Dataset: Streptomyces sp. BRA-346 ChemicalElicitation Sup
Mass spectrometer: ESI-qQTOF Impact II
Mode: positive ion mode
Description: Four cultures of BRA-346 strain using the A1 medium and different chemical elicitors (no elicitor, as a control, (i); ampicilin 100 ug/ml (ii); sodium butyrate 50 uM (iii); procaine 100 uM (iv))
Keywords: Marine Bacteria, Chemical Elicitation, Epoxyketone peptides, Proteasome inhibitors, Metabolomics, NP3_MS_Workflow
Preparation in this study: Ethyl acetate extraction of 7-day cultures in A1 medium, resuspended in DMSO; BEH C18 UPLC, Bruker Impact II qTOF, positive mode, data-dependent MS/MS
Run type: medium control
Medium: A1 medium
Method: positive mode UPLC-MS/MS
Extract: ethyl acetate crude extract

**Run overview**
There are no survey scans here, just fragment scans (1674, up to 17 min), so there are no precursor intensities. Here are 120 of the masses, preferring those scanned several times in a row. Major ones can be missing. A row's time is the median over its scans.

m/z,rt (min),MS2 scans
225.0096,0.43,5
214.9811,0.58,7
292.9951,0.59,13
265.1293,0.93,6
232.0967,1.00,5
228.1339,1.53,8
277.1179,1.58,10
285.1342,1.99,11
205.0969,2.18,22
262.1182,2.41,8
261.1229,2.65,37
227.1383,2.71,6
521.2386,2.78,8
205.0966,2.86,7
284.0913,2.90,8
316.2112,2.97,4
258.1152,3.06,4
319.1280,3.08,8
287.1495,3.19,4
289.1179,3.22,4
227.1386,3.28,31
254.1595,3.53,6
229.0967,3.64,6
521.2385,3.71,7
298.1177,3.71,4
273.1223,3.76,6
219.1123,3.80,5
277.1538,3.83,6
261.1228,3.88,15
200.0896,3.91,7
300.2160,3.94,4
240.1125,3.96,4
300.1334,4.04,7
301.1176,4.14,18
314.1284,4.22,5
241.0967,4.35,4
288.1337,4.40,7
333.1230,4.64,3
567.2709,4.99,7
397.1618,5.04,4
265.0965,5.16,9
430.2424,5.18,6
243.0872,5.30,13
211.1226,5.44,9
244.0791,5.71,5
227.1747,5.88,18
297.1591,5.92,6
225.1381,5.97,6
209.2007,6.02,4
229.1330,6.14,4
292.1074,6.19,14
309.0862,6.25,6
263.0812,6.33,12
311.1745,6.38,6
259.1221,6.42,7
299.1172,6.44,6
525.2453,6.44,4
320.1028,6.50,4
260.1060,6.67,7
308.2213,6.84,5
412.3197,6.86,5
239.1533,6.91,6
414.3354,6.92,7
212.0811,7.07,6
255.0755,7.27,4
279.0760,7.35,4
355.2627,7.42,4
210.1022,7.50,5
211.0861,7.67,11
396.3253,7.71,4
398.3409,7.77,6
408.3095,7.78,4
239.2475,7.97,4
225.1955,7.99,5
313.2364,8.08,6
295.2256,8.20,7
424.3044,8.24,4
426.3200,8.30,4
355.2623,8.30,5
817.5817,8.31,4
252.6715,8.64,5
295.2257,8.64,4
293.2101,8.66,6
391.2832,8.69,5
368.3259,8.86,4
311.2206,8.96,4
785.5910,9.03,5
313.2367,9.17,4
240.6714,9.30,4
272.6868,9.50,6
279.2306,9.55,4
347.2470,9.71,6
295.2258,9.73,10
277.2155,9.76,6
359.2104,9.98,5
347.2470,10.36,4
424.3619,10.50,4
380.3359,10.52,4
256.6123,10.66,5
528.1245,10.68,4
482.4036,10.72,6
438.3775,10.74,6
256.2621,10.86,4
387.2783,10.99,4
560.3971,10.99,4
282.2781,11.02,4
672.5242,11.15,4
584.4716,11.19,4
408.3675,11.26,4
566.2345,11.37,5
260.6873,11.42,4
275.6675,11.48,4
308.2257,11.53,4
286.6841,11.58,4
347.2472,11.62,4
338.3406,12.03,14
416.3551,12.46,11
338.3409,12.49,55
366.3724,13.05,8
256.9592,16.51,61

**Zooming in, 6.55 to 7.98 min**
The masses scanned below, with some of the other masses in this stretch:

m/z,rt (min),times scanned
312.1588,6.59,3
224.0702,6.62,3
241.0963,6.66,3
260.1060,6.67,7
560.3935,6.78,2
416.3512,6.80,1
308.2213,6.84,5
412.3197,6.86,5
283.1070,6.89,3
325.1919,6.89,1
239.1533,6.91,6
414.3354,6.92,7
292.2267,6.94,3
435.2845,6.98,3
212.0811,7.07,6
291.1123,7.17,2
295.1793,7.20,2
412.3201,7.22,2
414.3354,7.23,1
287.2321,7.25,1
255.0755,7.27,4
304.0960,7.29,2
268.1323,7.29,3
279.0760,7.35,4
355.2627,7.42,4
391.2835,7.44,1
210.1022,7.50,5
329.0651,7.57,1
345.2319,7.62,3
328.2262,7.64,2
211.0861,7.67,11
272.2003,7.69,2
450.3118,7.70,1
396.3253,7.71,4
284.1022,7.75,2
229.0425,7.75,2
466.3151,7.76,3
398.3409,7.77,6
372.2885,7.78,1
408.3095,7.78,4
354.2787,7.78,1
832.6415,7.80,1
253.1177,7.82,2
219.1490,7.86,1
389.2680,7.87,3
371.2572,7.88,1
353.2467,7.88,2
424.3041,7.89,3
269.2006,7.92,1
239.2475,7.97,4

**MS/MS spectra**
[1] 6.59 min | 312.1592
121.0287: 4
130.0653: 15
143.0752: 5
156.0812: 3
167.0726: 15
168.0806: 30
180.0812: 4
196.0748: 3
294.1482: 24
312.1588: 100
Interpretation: The ion is C19H22NO3+.

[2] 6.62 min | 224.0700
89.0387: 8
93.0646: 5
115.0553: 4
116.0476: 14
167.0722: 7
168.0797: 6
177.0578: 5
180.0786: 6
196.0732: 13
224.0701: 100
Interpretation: The ion is C14H10NO2+. A better scan would help confirm this.

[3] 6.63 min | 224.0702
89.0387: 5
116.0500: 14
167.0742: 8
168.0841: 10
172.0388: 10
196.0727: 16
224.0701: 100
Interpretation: The ion is C14H10NO2+. Another ion of the same compound would help confirm this.

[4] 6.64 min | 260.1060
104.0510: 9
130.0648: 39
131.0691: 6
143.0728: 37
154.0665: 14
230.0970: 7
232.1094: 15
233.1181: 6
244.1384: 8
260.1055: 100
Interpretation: Ion C18H14NO+, likely [M+H]+ of C18H13NO; structure open. A better scan would help confirm this.

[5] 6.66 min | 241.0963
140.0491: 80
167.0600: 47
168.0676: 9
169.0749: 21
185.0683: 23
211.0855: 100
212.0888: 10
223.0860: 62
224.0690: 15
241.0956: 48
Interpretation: Ion C14H13N2O2+, likely [M+H]+ of C14H12N2O2; structure open.
Chance of each structure for C14H12N2O2 [M+H]+: 3-hydroxy-1-(9H-pyrido[3,4-b]indol-1-yl)propan-1-one, O=C(CCO)c1nccc2c1[nH]c1ccccc12 (in silico) (0.19); none of these (0.81)

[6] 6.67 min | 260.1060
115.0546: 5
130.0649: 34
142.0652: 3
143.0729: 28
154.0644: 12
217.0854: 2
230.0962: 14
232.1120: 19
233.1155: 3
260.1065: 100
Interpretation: Ion C18H14NO+, likely [M+H]+ of C18H13NO; structure open.

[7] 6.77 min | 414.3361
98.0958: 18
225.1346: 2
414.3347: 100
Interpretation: The ion is C27H44NO2+. A better scan would help confirm this.
Chance of each structure for C27H43NO2 [M+H]+: Veralkamine, CC1CCC(C(C)C2(C)C3=CCC4C(CC=C5CC(O)CCC54C)C3CC2O)NC1 (0.27); Ziebeimine, CC1CCC2C(C)C3=C(CN2C1)C1CC2C(CC(O)C4CC(O)CCC42C)C1CC3 (0.17); CC1CCC2C(C)C3C(CC4C5CC=C6CC(O)CCC6(C)C5CCC43C)ON2C1 (0.04); none of these (0.52)

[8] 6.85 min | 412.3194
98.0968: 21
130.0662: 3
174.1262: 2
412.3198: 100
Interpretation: Best ion formula, uncertain: C27H42NO2+.

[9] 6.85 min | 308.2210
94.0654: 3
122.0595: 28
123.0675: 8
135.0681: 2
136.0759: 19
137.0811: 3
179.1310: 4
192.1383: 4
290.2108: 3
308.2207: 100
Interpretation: Peaks explained: 290.2108 C18H28NO2+, 192.1383 C12H18NO+, 136.0759 C8H10NO+, 122.0595 C7H8NO+, 94.0654 C6H8N+. Ion C18H30NO3+, likely [M+H]+ of C18H29NO3; structure open. Class: Pyridines and derivatives.
Chance of each structure for C18H29NO3 [M+H]+: 1-hydroxy-12-(5-hydroxy-6-methylpyridin-2-yl)dodecan-6-one, Cc1nc(CCCCCCC(=O)CCCCCO)ccc1O (0.25); Cc1ccc(O)c(CCCCCCCCCCCC(=O)O)n1 (in silico) (0.05); none of these (0.70)

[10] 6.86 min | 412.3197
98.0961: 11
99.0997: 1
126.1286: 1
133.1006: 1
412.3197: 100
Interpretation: Assigned product ions: 133.1006 C10H13+, 98.0961 C6H12N+. The ion is C27H42NO2+.

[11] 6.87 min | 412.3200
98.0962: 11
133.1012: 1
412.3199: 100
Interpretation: Assigned product ions: 133.1012 C10H13+, 98.0962 C6H12N+. The ion is C27H42NO2+.

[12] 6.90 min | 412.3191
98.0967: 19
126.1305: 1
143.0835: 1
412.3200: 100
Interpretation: The ion is C27H42NO2+. A better scan would help confirm this.

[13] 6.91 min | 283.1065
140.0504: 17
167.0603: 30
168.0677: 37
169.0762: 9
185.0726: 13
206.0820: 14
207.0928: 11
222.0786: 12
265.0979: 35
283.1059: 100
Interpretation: Small ions: 169.0762 C11H9N2+. No confident formula. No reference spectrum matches.

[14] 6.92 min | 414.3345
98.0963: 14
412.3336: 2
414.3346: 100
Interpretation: The ion is C27H44NO2+. A better scan would help confirm this.
Chance of each structure for C27H43NO2 [M+H]+: Veralkamine, CC1CCC(C(C)C2(C)C3=CCC4C(CC=C5CC(O)CCC54C)C3CC2O)NC1 (0.27); Ziebeimine, CC1CCC2C(C)C3=C(CN2C1)C1CC2C(CC(O)C4CC(O)CCC42C)C1CC3 (0.17); CC1CCC2C(C)C3C(CC4C5CC=C6CC(O)CCC6(C)C5CCC43C)ON2C1 (0.04); none of these (0.52)

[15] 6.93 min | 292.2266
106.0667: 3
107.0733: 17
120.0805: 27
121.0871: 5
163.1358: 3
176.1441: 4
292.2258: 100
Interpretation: Best ion formula, uncertain: C18H30NO2+.
Chance of each structure: 12-(1-methylpyridin-1-ium-2-yl)dodecanoic acid, C[n+]1ccccc1CCCCCCCCCCCC(=O)O as [M]+ (0.06); Cc1cccc(CCCCCCCCCCCC(=O)O)n1 as [M+H]+ (in silico) (0.05); none of these (0.89)

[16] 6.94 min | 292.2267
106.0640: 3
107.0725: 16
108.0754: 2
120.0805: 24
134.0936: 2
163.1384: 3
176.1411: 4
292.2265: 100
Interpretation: Assigned product ions: 120.0805 C8H10N+, 106.0640 C7H8N+. Best ion formula, uncertain: C18H30NO2+.
Chance of each structure: 12-(1-methylpyridin-1-ium-2-yl)dodecanoic acid, C[n+]1ccccc1CCCCCCCCCCCC(=O)O as [M]+ (0.06); Cc1cccc(CCCCCCCCCCCC(=O)O)n1 as [M+H]+ (in silico) (0.05); none of these (0.89)

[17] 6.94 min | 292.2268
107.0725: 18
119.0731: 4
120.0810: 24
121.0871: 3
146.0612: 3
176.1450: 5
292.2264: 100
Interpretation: Best ion formula, uncertain: C18H30NO2+.
Chance of each structure: 12-(1-methylpyridin-1-ium-2-yl)dodecanoic acid, C[n+]1ccccc1CCCCCCCCCCCC(=O)O as [M]+ (0.06); Cc1cccc(CCCCCCCCCCCC(=O)O)n1 as [M+H]+ (in silico) (0.05); none of these (0.89)

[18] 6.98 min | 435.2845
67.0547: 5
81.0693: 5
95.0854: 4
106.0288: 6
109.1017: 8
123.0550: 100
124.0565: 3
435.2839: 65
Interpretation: Small ions: 123.0550 C6H7N2O+, 81.0693 C6H9+, 67.0547 C5H7+. Tentative formulas, best first: C24H39N2O5+, score 0.80. The first would be C24H38N2O5 as [M+H]+. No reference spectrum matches.

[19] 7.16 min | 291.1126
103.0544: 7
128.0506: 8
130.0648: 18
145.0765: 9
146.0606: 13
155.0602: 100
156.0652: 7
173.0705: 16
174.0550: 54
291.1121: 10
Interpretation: Small ions: 130.0648 C9H8N+, 103.0544 C8H7+. Commonly read as 130.0648 (indole methylene), though other structures fit. Tentative formulas, best first: C18H15N2O2+, score 0.52. The first would be C18H14N2O2 as [M+H]+. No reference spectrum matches.

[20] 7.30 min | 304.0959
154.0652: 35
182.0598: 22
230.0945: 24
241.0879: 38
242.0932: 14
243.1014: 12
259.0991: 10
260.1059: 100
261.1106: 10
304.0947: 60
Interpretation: Neutral losses: CO2 to 260.1059. Fragments: 260.1059 C18H14NO+, 182.0598 C12H8NO+, 154.0652 C11H8N+. Ion C19H14NO3+, likely [M+H]+ of C19H13NO3; structure open.

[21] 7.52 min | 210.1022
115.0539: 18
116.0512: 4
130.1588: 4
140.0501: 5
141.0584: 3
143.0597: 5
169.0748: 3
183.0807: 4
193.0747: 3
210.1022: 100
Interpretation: Neutral losses: NH3 to 193.0747. Fragments: 143.0597 C9H7N2+, 115.0539 C9H7+. Ion C13H12N3+, likely [M+H]+ of C13H11N3; structure open.
Chance of each structure for C13H11N3 [M+H]+: 1,4,5,10-tetrahydropyrazolo[5,4-a]carbazole, c1ccc2c3c([nH]c2c1)-c1[nH]ncc1CC3 (0.08); Proflavine, Nc1ccc2cc3ccc(N)cc3nc2c1 (0.07); none of these (0.85)

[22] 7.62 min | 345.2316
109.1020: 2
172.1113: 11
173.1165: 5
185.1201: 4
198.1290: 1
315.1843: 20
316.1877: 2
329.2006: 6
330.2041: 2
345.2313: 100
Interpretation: Fragments: 329.2006 C23H25N2+, 315.1843 C22H23N2+, 172.1113 C12H14N+. The ion is C24H29N2+.

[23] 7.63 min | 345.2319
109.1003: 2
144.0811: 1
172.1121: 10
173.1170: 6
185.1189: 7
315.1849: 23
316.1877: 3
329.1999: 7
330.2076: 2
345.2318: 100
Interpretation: The ion is C24H29N2+.

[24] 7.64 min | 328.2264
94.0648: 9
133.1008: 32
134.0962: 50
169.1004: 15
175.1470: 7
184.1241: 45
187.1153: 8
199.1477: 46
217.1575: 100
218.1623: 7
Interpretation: The ion is C21H30NO2+.

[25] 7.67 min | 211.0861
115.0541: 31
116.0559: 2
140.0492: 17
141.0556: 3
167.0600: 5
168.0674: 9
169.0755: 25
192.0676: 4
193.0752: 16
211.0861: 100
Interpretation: Neutral losses: H2O to 193.0752, C2H2O to 169.0755. Tentatively 1-acetyl beta carboline, CC(=O)c1nccc2c1[nH]c1ccccc12 or a related isomer (C13H10N2O, [M+H]+).
Chance of each structure for C13H10N2O [M+H]+: 1-acetyl beta carboline, CC(=O)c1nccc2c1[nH]c1ccccc12 (0.48); 1-(1H-perimidin-2-yl)ethanone, CC(=O)C1=Nc2cccc3cccc(c23)N1 (0.06); 1-(9H-pyrido[3,4-b]indol-4-yl)ethanone, CC(=O)c1cncc2[nH]c3ccccc3c12 (0.03); none of these (0.43)

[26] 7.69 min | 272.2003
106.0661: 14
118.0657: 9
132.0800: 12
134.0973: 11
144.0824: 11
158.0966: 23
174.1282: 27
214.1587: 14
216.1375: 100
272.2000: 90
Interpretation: Neutral losses: C4H8 to 216.1375. Best ion formula, uncertain: C18H26NO+. This spectrum alone may not be enough to confirm it.

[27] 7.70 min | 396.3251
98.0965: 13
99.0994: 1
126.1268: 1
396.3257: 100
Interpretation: Ion C27H42NO+, likely [M+H]+ of C27H41NO; structure open.
Chance of each structure for C27H41NO [M+H]+: CC1CCC2C(C)C3C(CC4C5CCC6CC=CC(=O)C6(C)C5CCC43C)N2C1 (0.10); CC1CCC2C(C)C3=C(CC4C5CCC6CC(=O)CCC6(C)C5CCC34C)N2C1 (0.09); CC1CCC(C(C)C2(C)CCC3C2=CCC2C3CC=C3C=C(O)CCC32C)NC1 (0.07); none of these (0.74)

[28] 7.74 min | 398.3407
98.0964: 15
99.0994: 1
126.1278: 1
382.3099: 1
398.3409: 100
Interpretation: [M+H]+ of C27H43NO; best candidate, uncertain: Solanidine, CC1CCC2C(C)C3C(CC4C5CC=C6CC(O)CCC6(C)C5CCC43C)N2C1. Class: Steroids and steroid derivatives.
Chance of each structure for C27H43NO [M+H]+: Solanidine, CC1CCC2C(C)C3C(CC4C5CC=C6CC(O)CCC6(C)C5CCC43C)N2C1 (0.68); CC1CCC2C(C)C3C(CC4C5CCC6=CC(O)CCC6(C)C5CCC43C)N2C1 (0.08); Veralinine, CC1CCC(C(C)C2(C)CCC3C2=CCC2C3CC=C3CC(O)CCC32C)NC1 (0.05); none of these (0.19)

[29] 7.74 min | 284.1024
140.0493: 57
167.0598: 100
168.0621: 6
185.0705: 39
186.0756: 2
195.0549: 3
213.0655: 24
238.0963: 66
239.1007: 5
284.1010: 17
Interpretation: Neutral losses: CH2O2 to 238.0963. Peaks explained: 238.0963 C14H12N3O+, 185.0705 C11H9N2O+, 167.0598 C11H7N2+, 140.0493 C10H6N+. [M+H]+ of C15H13N3O3; best candidate, uncertain: 2-(9H-pyrido[3,4-b]indole-3-carbonylamino)propanoic acid, CC(NC(=O)c1cc2c(cn1)[nH]c1ccccc12)C(=O)O.
Chance of each structure for C15H13N3O3 [M+H]+: 2-(9H-pyrido[3,4-b]indole-3-carbonylamino)propanoic acid, CC(NC(=O)c1cc2c(cn1)[nH]c1ccccc12)C(=O)O (0.64); CC(NC(=O)c1nccc2c1[nH]c1ccccc12)C(=O)O (in silico) (0.05); none of these (0.31)

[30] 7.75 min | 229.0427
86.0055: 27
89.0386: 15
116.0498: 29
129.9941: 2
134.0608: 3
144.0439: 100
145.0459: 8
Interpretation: Ion C12H9N2OS+, likely [M+H]+ of C12H8N2OS; structure open. Class: Indoles and derivatives.

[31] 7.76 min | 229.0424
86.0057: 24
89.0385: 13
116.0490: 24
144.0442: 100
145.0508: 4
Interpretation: Peaks explained: 144.0442 C9H6NO+, 116.0490 C8H6N+. Ion C12H9N2OS+, likely [M+H]+ of C12H8N2OS; structure open. Class: Indoles and derivatives.

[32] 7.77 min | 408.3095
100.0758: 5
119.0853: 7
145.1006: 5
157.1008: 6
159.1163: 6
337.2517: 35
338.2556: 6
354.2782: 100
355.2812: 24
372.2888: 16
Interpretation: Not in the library, but it fragments like a known compound (CC(CCC(=O)OCCN)C1CCC2C3C(O)CC4CC(O)CCC4(C)C3CC(O)C12C) offset by -44.0262 = -C2H4O. 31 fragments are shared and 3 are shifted. Formula C24H41NO4, [M+H]+. The scaffold is a hypothesis.

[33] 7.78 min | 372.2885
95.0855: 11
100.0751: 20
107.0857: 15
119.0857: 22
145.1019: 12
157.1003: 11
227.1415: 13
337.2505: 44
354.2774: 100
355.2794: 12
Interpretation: Elutes with scan 32, and the two masses fit one molecule, C24H41NO4, as [M+H]+ there and [M+H-2H2O]+ here. The ion is then C24H38NO2+.

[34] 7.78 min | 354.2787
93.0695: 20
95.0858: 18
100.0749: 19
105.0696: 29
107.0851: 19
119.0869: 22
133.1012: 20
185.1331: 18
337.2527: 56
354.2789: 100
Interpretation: Neutral losses: NH3 to 337.2527. Ion C24H36NO+, likely [M+H-2H2O]+ of C24H39NO3; structure open. Class: Steroids and steroid derivatives.
Chance of each structure for C24H39NO3 [M+H-2H2O]+: CC(CCC(N)=O)C1CCC2=C3CCC4CC(O)CCC4(C)C3CC(O)C21C (0.33); none of these (0.67)

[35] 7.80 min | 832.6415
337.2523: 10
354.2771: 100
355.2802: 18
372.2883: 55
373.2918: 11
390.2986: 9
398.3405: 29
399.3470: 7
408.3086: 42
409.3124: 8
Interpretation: Comes out with scan 32, and together they fit one molecule, C24H41NO4, as [M+H]+ there and [2M+NH4]+ here. The ion is then C48H86N3O8+.

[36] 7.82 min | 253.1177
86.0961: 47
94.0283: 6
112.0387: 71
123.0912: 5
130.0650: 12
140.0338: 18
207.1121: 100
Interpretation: Assigned ions: 207.1121 C11H15N2O2+, 112.0387 C5H6NO2+, 86.0961 C5H12N+. Ion C12H17N2O4+, likely [M+H]+ of C12H16N2O4; structure open. Class: Carboxylic acids and derivatives.
Chance of each structure for C12H16N2O4 [M+H]+: CCC(C)C(NC(=O)c1ncccc1O)C(=O)O (0.16); none of these (0.84)

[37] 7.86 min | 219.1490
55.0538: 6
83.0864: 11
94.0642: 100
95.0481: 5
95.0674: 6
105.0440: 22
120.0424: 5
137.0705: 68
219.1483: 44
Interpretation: Assigned product ions: 137.0705 C7H9N2O+, 105.0440 C6H5N2+, 94.0642 C6H8N+. [M+H]+ of C13H18N2O, probably 1-cyclohexyl-3-phenylurea, O=C(Nc1ccccc1)NC1CCCCC1. Class: Benzene and substituted derivatives.
Chance of each structure for C13H18N2O [M+H]+: 1-cyclohexyl-3-phenylurea, O=C(Nc1ccccc1)NC1CCCCC1 (0.75); none of these (0.25)

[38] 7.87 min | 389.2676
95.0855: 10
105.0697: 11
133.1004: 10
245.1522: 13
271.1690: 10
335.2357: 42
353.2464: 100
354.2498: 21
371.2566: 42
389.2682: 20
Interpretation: The ion is C24H37O4+. Class: Steroids and steroid derivatives. May be an in-source fragment.

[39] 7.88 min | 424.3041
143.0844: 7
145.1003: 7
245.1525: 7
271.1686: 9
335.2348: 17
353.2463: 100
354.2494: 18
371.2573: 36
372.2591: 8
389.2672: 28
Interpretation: Neutral losses: H2O + NH3 to 389.2672. [M+NH4]+ of C24H38O5; best candidate, uncertain: 7-Ketodeoxycholic acid, CC(CCC(=O)O)C1CCC2C3C(=O)CC4CC(O)CCC4(C)C3CC(O)C12C. Class: Steroids and steroid derivatives.
Chance of each structure for C24H38O5 [M+NH4]+: 7-Ketodeoxycholic acid, CC(CCC(=O)O)C1CCC2C3C(=O)CC4CC(O)CCC4(C)C3CC(O)C12C (0.65); none of these (0.35)

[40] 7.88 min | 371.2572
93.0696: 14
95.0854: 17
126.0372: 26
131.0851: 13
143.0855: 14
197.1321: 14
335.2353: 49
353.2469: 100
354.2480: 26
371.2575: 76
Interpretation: Elutes with scan 39, and together they fit one molecule, C24H38O5, as [M+NH4]+ there and [M+H-2H2O]+ here. The ion is then C24H35O3+.

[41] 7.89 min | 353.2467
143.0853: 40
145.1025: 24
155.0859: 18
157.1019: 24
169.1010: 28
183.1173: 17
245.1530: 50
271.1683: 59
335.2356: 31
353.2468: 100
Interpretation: The ion is C24H33O2+. Class: Steroids and steroid derivatives. May be an in-source fragment.

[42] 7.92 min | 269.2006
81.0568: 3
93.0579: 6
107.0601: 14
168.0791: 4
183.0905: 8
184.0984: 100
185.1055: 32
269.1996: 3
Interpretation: C18H24N2, seen as [M+H]+; assigned to 6PPD, CC(C)CC(C)Nc1ccc(Nc2ccccc2)cc1. Class: Organonitrogen compounds.
Chance of each structure for C18H24N2 [M+H]+: 6PPD, CC(C)CC(C)Nc1ccc(Nc2ccccc2)cc1 (0.95); none of these (0.05)

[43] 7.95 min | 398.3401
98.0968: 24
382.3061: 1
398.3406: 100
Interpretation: The ion is C27H44NO+. A better scan would help confirm this.
Chance of each structure for C27H43NO [M+H]+: CC1CCC2C(C)C3C(CC4C5CCC6=CC(O)CCC6(C)C5CCC43C)N2C1 (0.24); Veralinine, CC1CCC(C(C)C2(C)CCC3C2=CCC2C3CC=C3CC(O)CCC32C)NC1 (0.04); none of these (0.72)

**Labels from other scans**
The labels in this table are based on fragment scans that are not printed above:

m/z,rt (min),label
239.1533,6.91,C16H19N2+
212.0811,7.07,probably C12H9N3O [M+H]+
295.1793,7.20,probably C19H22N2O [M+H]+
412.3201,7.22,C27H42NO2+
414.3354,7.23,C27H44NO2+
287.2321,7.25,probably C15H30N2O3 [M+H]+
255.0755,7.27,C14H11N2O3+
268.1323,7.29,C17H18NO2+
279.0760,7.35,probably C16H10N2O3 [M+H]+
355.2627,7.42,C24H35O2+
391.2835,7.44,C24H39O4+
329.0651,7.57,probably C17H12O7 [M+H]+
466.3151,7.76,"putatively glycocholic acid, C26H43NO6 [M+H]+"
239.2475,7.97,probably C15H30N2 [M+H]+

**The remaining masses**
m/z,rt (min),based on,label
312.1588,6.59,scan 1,C19H22NO3+
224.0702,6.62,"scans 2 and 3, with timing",probably [M+H-NH3]+ of the molecule that gives 241.0963 (C14H12N2O2)
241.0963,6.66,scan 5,probably C14H12N2O2 [M+H]+
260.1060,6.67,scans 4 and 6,probably C18H13NO [M+H]+
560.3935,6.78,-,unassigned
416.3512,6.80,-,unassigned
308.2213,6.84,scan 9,probably C18H29NO3 [M+H]+
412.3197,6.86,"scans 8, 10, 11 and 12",tentatively C27H42NO2+
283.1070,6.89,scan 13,unassigned
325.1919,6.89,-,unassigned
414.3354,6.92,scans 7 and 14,probably C27H44NO2+
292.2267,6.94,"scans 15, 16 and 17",tentatively C18H30NO2+
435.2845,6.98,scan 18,unassigned
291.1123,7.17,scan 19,unassigned
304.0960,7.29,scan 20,probably C19H13NO3 [M+H]+
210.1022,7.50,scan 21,probably C13H11N3 [M+H]+
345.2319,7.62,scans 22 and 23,C24H29N2+
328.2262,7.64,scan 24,C21H30NO2+
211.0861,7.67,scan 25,"tentatively 1-acetyl beta carboline or an isomer, C13H10N2O [M+H]+"
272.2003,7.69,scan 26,tentatively C18H26NO+
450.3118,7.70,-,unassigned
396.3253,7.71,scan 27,probably C27H41NO [M+H]+
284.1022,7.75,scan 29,"tentatively 2-(9H-pyrido[3,4-b]indole-3-carbonylamino)propanoic acid, C15H13N3O3 [M+H]+"
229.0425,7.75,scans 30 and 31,probably C12H8N2OS [M+H]+
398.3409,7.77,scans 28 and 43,"tentatively Solanidine, C27H43NO [M+H]+"
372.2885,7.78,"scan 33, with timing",probably [M+H-2H2O]+ of the molecule that gives 408.3095 (C24H41NO4)
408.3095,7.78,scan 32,probably C24H41NO4 [M+H]+
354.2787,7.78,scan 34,probably C24H39NO3 [M+H-2H2O]+
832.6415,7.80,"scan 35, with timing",probably [2M+NH4]+ of the molecule that gives 408.3095 (C24H41NO4)
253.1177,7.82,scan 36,probably C12H16N2O4 [M+H]+
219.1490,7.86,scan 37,"likely 1-cyclohexyl-3-phenylurea, C13H18N2O [M+H]+"
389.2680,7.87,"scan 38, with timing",probably [M+H-H2O]+ of the molecule that gives 424.3041 (tentatively 7-Ketodeoxycholic acid)
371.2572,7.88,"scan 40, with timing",probably [M+H-2H2O]+ of the molecule that gives 424.3041 (tentatively 7-Ketodeoxycholic acid)
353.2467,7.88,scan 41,C24H33O2+
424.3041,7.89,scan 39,"tentatively 7-Ketodeoxycholic acid, C24H38O5 [M+NH4]+"
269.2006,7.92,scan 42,"6PPD, C18H24N2 [M+H]+, usually a lab contaminant"

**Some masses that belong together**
- At 6.66 min, 2 masses probably come from one molecule, C14H12N2O2: 241.0963 [M+H]+ and 224.0702 [M+H-NH3]+.
- At 7.78 min, 3 masses probably come from one molecule, C24H41NO4: 408.3095 [M+H]+, 372.2885 [M+H-2H2O]+ and 832.6415 [2M+NH4]+.
- At 7.89 min, 3 masses probably come from one molecule, tentatively 7-Ketodeoxycholic acid (C24H38O5): 424.3041 [M+NH4]+, 389.2680 [M+H-H2O]+ and 371.2572 [M+H-2H2O]+.